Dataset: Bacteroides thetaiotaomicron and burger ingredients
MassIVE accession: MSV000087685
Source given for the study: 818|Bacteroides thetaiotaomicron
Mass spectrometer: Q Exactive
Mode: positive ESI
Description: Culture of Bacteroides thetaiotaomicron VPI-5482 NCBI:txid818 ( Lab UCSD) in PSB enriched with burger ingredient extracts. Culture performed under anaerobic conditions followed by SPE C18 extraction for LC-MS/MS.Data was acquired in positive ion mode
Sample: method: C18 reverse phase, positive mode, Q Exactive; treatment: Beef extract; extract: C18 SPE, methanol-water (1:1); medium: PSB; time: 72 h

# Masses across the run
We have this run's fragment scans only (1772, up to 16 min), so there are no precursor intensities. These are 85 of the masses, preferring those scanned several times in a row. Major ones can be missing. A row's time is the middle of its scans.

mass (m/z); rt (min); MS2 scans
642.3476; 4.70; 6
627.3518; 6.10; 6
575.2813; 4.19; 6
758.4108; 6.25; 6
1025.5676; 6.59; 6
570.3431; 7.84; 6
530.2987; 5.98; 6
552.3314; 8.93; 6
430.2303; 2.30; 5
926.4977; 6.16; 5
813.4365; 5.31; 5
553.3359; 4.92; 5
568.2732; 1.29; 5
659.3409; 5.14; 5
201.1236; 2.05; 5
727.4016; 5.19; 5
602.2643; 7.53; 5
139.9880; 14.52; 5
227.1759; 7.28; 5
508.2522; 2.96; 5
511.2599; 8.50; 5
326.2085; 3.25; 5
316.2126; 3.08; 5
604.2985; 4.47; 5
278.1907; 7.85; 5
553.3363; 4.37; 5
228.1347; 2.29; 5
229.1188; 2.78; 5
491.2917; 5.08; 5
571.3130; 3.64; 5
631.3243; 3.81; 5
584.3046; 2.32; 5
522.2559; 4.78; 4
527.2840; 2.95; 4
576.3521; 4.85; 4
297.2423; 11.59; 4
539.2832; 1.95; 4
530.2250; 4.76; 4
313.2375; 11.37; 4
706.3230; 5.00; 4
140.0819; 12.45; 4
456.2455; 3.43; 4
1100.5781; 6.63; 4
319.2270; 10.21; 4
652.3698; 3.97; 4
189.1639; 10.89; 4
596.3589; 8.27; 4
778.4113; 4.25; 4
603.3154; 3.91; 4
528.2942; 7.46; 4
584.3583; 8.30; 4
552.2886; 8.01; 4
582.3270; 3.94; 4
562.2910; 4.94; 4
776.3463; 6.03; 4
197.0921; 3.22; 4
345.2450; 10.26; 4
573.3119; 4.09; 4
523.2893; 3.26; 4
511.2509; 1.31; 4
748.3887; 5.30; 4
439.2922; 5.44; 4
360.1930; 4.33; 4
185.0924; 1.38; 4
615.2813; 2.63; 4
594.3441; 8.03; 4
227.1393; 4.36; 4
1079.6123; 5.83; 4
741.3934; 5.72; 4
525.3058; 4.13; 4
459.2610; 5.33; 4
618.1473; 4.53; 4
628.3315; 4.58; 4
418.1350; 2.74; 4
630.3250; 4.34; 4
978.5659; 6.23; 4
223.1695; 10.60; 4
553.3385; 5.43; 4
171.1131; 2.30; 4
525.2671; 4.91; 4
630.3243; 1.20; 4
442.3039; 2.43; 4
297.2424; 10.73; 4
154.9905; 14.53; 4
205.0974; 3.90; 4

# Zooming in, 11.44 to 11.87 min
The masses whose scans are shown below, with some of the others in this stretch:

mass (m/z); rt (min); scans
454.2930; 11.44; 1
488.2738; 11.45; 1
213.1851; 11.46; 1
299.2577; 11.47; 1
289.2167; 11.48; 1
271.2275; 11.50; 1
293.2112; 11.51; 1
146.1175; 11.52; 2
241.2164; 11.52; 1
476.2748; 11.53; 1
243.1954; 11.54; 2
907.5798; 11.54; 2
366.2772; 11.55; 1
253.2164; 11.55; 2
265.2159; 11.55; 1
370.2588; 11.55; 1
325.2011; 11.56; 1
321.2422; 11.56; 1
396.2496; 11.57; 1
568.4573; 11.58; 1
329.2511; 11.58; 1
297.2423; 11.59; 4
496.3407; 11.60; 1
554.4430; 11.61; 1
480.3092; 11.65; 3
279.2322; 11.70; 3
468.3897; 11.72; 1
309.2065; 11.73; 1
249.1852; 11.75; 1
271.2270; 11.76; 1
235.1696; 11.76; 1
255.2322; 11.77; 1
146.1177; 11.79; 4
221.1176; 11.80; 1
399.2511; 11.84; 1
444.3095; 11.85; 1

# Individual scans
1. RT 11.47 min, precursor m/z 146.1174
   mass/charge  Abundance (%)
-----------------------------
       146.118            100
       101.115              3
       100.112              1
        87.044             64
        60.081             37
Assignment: Composition C7H16NO2+; not identified further.
Annotated peaks: 60.081: C3H10N+ (C4H6O2 lost) | 87.044: C4H7O2+ (C3H9N lost) | 146.118: precursor

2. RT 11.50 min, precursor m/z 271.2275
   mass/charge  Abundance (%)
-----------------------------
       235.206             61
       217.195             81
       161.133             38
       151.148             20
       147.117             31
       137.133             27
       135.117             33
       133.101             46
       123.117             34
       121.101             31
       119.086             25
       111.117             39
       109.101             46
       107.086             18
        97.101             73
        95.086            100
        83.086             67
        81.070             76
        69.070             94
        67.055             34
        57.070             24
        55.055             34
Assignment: Level 3: related to the [M+H]+ ion of 8-hydroxy-8-(3-octyloxiran-2-yl)octanoic acid, CCCCCCCCC1OC1C(O)CCCCCCC(=O)O, with -C2H4O (-44.0262 Da). 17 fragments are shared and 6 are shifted. Formula C16H30O3, [M+H]+. The link is tentative.
Annotated peaks: 55.055: C4H7+ | 57.070: C4H9+ | 67.055: C5H7+ | 69.070: C5H9+ | 81.070: C6H9+ | 83.086: C6H11+ | 95.086: C7H11+ | 97.101: C7H13+ | 107.086: C8H11+ | 109.101: C8H13+ | 111.117: C8H15+ | 121.101: C9H13+ | 123.117: C9H15+ | 133.101: C10H13+ | 135.117: C10H15+ | 137.133: C10H17+ | 217.195: C16H25+ (3 H2O lost) | 235.206: C16H27O+ (2 H2O lost)

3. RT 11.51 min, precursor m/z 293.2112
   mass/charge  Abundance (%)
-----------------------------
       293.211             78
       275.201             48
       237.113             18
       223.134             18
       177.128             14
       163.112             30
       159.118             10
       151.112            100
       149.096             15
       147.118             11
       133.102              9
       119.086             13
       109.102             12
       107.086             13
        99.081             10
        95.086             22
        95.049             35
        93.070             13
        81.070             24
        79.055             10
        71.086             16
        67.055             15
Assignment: Composition C18H29O3+; not identified further.
Annotated peaks: 67.055: C5H7+ | 71.086: C5H11+ | 79.055: C6H7+ | 81.070: C6H9+ | 93.070: C7H9+ | 95.049: C6H7O+ | 95.086: C7H11+ | 99.081: C6H11O+ | 107.086: C8H11+ | 109.102: C8H13+ | 119.086: C9H11+ | 133.102: C10H13+ | 147.118: C11H15+ | 149.096: C10H13O+ | 151.112: C10H15O+ | 159.118: C12H15+ | 163.112: C11H15O+ | 177.128: C12H17O+ | 223.134: C13H19O3+ (C5H10 lost) | 275.201: C18H27O2+ (H2O lost) | 293.211: precursor

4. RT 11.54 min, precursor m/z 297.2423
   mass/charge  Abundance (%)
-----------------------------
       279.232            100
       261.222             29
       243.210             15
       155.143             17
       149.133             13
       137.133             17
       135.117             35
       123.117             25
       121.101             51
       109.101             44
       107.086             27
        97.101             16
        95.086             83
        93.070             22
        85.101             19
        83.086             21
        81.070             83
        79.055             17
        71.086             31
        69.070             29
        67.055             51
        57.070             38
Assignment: Composition C18H33O3+; not identified further.
Annotated peaks: 57.070: C4H9+ | 67.055: C5H7+ | 69.070: C5H9+ | 71.086: C5H11+ | 79.055: C6H7+ | 81.070: C6H9+ | 83.086: C6H11+ | 85.101: C6H13+ | 93.070: C7H9+ | 95.086: C7H11+ | 97.101: C7H13+ | 107.086: C8H11+ | 109.101: C8H13+ | 121.101: C9H13+ | 123.117: C9H15+ | 135.117: C10H15+ | 137.133: C10H17+ | 149.133: C11H17+ | 155.143: C10H19O+ | 243.210: C18H27+ (3 H2O lost) | 261.222: C18H29O+ (2 H2O lost) | 279.232: C18H31O2+ (H2O lost)

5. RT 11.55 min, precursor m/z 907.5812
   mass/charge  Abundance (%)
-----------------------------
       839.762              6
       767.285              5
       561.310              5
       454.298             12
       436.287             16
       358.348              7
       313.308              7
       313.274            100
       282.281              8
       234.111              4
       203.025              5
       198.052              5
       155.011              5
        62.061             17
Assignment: Composition C42H89N2O14P2+; not identified further.
Annotated peaks: 62.061: C2H8NO+ | 155.011: C3H8O5P+ | 282.281: C18H36NO+ | 313.274: C19H37O3+ | 358.348: C25H44N+ | 436.287: C28H38NO3+

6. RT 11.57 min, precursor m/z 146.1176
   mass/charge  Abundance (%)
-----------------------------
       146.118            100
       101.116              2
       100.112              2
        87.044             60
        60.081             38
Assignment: Composition C7H16NO2+; not identified further.
Annotated peaks: 60.081: C3H10N+ (C4H6O2 lost) | 87.044: C4H7O2+ (C3H9N lost) | 146.118: precursor

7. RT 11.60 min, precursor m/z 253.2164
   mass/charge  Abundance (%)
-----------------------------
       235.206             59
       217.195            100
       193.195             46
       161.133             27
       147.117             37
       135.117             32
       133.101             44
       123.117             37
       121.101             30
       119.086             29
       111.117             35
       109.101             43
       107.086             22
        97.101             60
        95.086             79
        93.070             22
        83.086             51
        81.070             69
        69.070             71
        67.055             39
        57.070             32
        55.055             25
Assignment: Comes out with scan 2, and together they fit one molecule, C16H30O3, as [M+H]+ there and [M+H-H2O]+ here. The ion is then C16H29O2+.
Annotated peaks: 55.055: C4H7+ | 57.070: C4H9+ | 67.055: C5H7+ | 69.070: C5H9+ | 81.070: C6H9+ | 83.086: C6H11+ | 93.070: C7H9+ | 95.086: C7H11+ | 97.101: C7H13+ | 107.086: C8H11+ | 109.101: C8H13+ | 111.117: C8H15+ | 119.086: C9H11+ | 121.101: C9H13+ | 123.117: C9H15+ | 133.101: C10H13+ | 135.117: C10H15+ | 193.195: C14H25+ (C2H4O2 lost) | 217.195: C16H25+ (2 H2O lost) | 235.206: C16H27O+ (H2O lost)

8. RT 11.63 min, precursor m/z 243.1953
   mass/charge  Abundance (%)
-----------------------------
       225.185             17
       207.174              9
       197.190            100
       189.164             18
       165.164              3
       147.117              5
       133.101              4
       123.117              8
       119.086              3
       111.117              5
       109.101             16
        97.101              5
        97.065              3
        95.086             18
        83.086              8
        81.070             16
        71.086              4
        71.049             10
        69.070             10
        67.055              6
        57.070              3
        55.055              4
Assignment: Likely formula C14H26O3 ([M+H]+, ion C14H27O3+).
Annotated peaks: 67.055: C5H7+ | 69.070: C5H9+ | 71.049: C4H7O+ | 71.086: C5H11+ | 81.070: C6H9+ | 83.086: C6H11+ | 95.086: C7H11+ | 97.101: C7H13+ | 109.101: C8H13+ | 111.117: C8H15+ | 123.117: C9H15+ | 133.101: C10H13+ | 147.117: C11H15+ | 189.164: C14H21+ (3 H2O lost) | 197.190: C13H25O+ (CH2O2 lost) | 207.174: C14H23O+ (2 H2O lost) | 225.185: C14H25O2+ (H2O lost)
Structure candidates for C14H26O3 [M+H]+, most likely first: 13-keto myristic acid, CC(=O)CCCCCCCCCCCC(=O)O: 11% | none of these: 89%

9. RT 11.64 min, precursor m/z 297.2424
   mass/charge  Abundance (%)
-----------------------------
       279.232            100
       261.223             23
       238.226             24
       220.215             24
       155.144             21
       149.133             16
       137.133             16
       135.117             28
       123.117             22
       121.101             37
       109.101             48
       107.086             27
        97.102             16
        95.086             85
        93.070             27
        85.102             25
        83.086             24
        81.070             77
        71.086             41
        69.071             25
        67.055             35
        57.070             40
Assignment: Composition C18H33O3+; not identified further.
Annotated peaks: 57.070: C4H9+ | 67.055: C5H7+ | 69.071: C5H9+ | 71.086: C5H11+ | 81.070: C6H9+ | 83.086: C6H11+ | 85.102: C6H13+ | 93.070: C7H9+ | 95.086: C7H11+ | 97.102: C7H13+ | 107.086: C8H11+ | 109.101: C8H13+ | 121.101: C9H13+ | 123.117: C9H15+ | 135.117: C10H15+ | 137.133: C10H17+ | 149.133: C11H17+ | 155.144: C10H19O+ | 279.232: C18H31O2+ (H2O lost)

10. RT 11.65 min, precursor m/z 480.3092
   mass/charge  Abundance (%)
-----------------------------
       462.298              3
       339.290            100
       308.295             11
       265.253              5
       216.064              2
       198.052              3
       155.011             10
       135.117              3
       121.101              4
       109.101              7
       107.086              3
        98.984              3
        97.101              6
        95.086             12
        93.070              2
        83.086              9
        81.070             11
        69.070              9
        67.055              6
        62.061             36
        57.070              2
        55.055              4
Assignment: Fragments are those of a lysophosphatidylethanolamine. Mass fits LPE 18:1, C23H46NO7P, as [M+H]+.
Annotated peaks: 62.061: C2H8NO+ | 67.055: C5H7+ | 69.070: C5H9+ | 81.070: C6H9+ | 83.086: C6H11+ | 95.086: C7H11+ | 97.101: C7H13+ | 109.101: C8H13+ | 155.011: C3H8O5P+ | 265.253: C18H33O+ | 308.295: C20H38NO+ | 339.290: C21H39O3+

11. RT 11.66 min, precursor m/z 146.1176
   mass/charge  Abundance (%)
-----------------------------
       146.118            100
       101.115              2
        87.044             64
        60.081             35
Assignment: Composition C7H16NO2+; not identified further.
Annotated peaks: 60.081: C3H10N+ (C4H6O2 lost) | 87.044: C4H7O2+ (C3H9N lost) | 146.118: precursor

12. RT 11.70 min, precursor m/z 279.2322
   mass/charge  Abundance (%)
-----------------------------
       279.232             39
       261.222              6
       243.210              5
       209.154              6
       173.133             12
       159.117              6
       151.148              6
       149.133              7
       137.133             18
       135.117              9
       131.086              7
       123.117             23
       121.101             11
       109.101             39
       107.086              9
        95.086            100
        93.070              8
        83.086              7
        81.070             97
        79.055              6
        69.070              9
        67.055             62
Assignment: Composition C18H31O2+; not identified further.
Annotated peaks: 67.055: C5H7+ | 69.070: C5H9+ | 79.055: C6H7+ | 81.070: C6H9+ | 83.086: C6H11+ | 93.070: C7H9+ | 95.086: C7H11+ | 107.086: C8H11+ | 109.101: C8H13+ | 121.101: C9H13+ | 123.117: C9H15+ | 131.086: C10H11+ | 135.117: C10H15+ | 137.133: C10H17+ | 149.133: C11H17+ | 151.148: C11H19+ | 209.154: C13H21O2+ (C5H10 lost) | 243.210: C18H27+ (2 H2O lost) | 261.222: C18H29O+ (H2O lost) | 279.232: precursor

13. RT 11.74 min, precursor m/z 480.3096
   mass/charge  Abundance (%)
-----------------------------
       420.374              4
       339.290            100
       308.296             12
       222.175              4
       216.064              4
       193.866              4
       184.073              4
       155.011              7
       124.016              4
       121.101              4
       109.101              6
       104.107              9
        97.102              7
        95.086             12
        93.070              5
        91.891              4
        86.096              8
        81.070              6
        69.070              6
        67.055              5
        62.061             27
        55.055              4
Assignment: LPE 18:1, C23H46NO7P, [M+H]+; lysophosphatidylethanolamine by its class-specific fragments.
Annotated peaks: 55.055: C4H7+ | 62.061: C2H8NO+ | 67.055: C5H7+ | 69.070: C5H9+ | 81.070: C6H9+ | 93.070: C7H9+ | 95.086: C7H11+ | 97.102: C7H13+ | 109.101: C8H13+ | 155.011: C3H8O5P+ | 308.296: C20H38NO+ | 339.290: C21H39O3+

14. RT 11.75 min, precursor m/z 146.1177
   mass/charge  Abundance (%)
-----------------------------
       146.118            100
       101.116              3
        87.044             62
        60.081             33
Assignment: Composition C7H16NO2+; not identified further.
Annotated peaks: 60.081: C3H10N+ (C4H6O2 lost) | 87.044: C4H7O2+ (C3H9N lost) | 146.118: precursor

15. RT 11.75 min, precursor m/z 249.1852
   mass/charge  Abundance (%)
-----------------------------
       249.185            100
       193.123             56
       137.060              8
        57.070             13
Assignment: Composition C16H25O2+; not identified further.
Annotated peaks: 57.070: C4H9+ | 137.060: C8H9O2+ | 193.123: C12H17O2+ (C4H8 lost) | 249.185: precursor

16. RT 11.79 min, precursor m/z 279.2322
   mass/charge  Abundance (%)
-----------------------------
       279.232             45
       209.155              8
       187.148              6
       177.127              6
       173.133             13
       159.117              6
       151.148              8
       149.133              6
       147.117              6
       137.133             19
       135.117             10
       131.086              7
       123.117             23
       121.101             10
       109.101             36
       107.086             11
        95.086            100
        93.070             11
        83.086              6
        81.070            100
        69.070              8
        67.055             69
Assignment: Composition C18H31O2+; not identified further. Likely class: Fatty Acyls.
Annotated peaks: 67.055: C5H7+ | 69.070: C5H9+ | 81.070: C6H9+ | 83.086: C6H11+ | 93.070: C7H9+ | 95.086: C7H11+ | 107.086: C8H11+ | 109.101: C8H13+ | 121.101: C9H13+ | 123.117: C9H15+ | 131.086: C10H11+ | 135.117: C10H15+ | 137.133: C10H17+ | 147.117: C11H15+ | 149.133: C11H17+ | 151.148: C11H19+ | 177.127: C12H17O+ | 209.155: C13H21O2+ (C5H10 lost) | 279.232: precursor

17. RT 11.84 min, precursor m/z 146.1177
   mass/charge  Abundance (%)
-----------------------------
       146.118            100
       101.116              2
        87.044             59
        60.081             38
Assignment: Composition C7H16NO2+; not identified further.
Annotated peaks: 60.081: C3H10N+ (C4H6O2 lost) | 87.044: C4H7O2+ (C3H9N lost) | 146.118: precursor

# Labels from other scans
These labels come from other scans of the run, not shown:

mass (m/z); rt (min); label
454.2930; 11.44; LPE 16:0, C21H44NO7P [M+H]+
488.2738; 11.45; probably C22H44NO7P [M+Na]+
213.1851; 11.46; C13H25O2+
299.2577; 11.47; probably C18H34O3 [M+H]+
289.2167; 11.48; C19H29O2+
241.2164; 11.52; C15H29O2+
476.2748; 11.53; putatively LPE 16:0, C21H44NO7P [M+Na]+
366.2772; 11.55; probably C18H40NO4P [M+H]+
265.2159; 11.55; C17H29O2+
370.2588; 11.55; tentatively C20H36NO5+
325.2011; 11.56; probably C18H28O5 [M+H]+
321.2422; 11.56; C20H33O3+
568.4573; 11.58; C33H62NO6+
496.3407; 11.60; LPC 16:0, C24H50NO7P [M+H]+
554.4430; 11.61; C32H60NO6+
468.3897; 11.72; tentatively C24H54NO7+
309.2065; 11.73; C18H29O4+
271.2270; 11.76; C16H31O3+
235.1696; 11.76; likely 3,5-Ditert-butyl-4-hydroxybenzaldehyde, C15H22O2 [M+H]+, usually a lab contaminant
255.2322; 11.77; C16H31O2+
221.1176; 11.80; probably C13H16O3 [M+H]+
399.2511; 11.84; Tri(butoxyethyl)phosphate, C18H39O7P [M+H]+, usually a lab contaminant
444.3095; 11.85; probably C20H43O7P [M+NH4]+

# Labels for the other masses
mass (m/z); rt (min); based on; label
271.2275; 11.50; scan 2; probably C16H30O3 [M+H]+
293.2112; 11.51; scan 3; C18H29O3+
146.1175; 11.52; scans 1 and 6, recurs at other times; C7H16NO2+ (perhaps background, or a peak's tail)
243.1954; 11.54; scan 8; probably C14H26O3 [M+H]+
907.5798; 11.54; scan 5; C42H89N2O14P2+
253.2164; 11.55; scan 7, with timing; probably [M+H-H2O]+ of the molecule that gives 271.2275 (C16H30O3)
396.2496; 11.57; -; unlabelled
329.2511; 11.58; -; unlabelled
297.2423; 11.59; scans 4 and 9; C18H33O3+
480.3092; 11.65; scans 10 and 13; LPE 18:1, C23H46NO7P [M+H]+
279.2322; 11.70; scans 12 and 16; C18H31O2+
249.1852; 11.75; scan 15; C16H25O2+
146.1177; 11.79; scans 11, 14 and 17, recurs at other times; C7H16NO2+ (perhaps background, or a peak's tail)

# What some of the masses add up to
- At 11.50 min, 2 masses probably come from one molecule, C16H30O3: 271.2275 [M+H]+ and 253.2164 [M+H-H2O]+.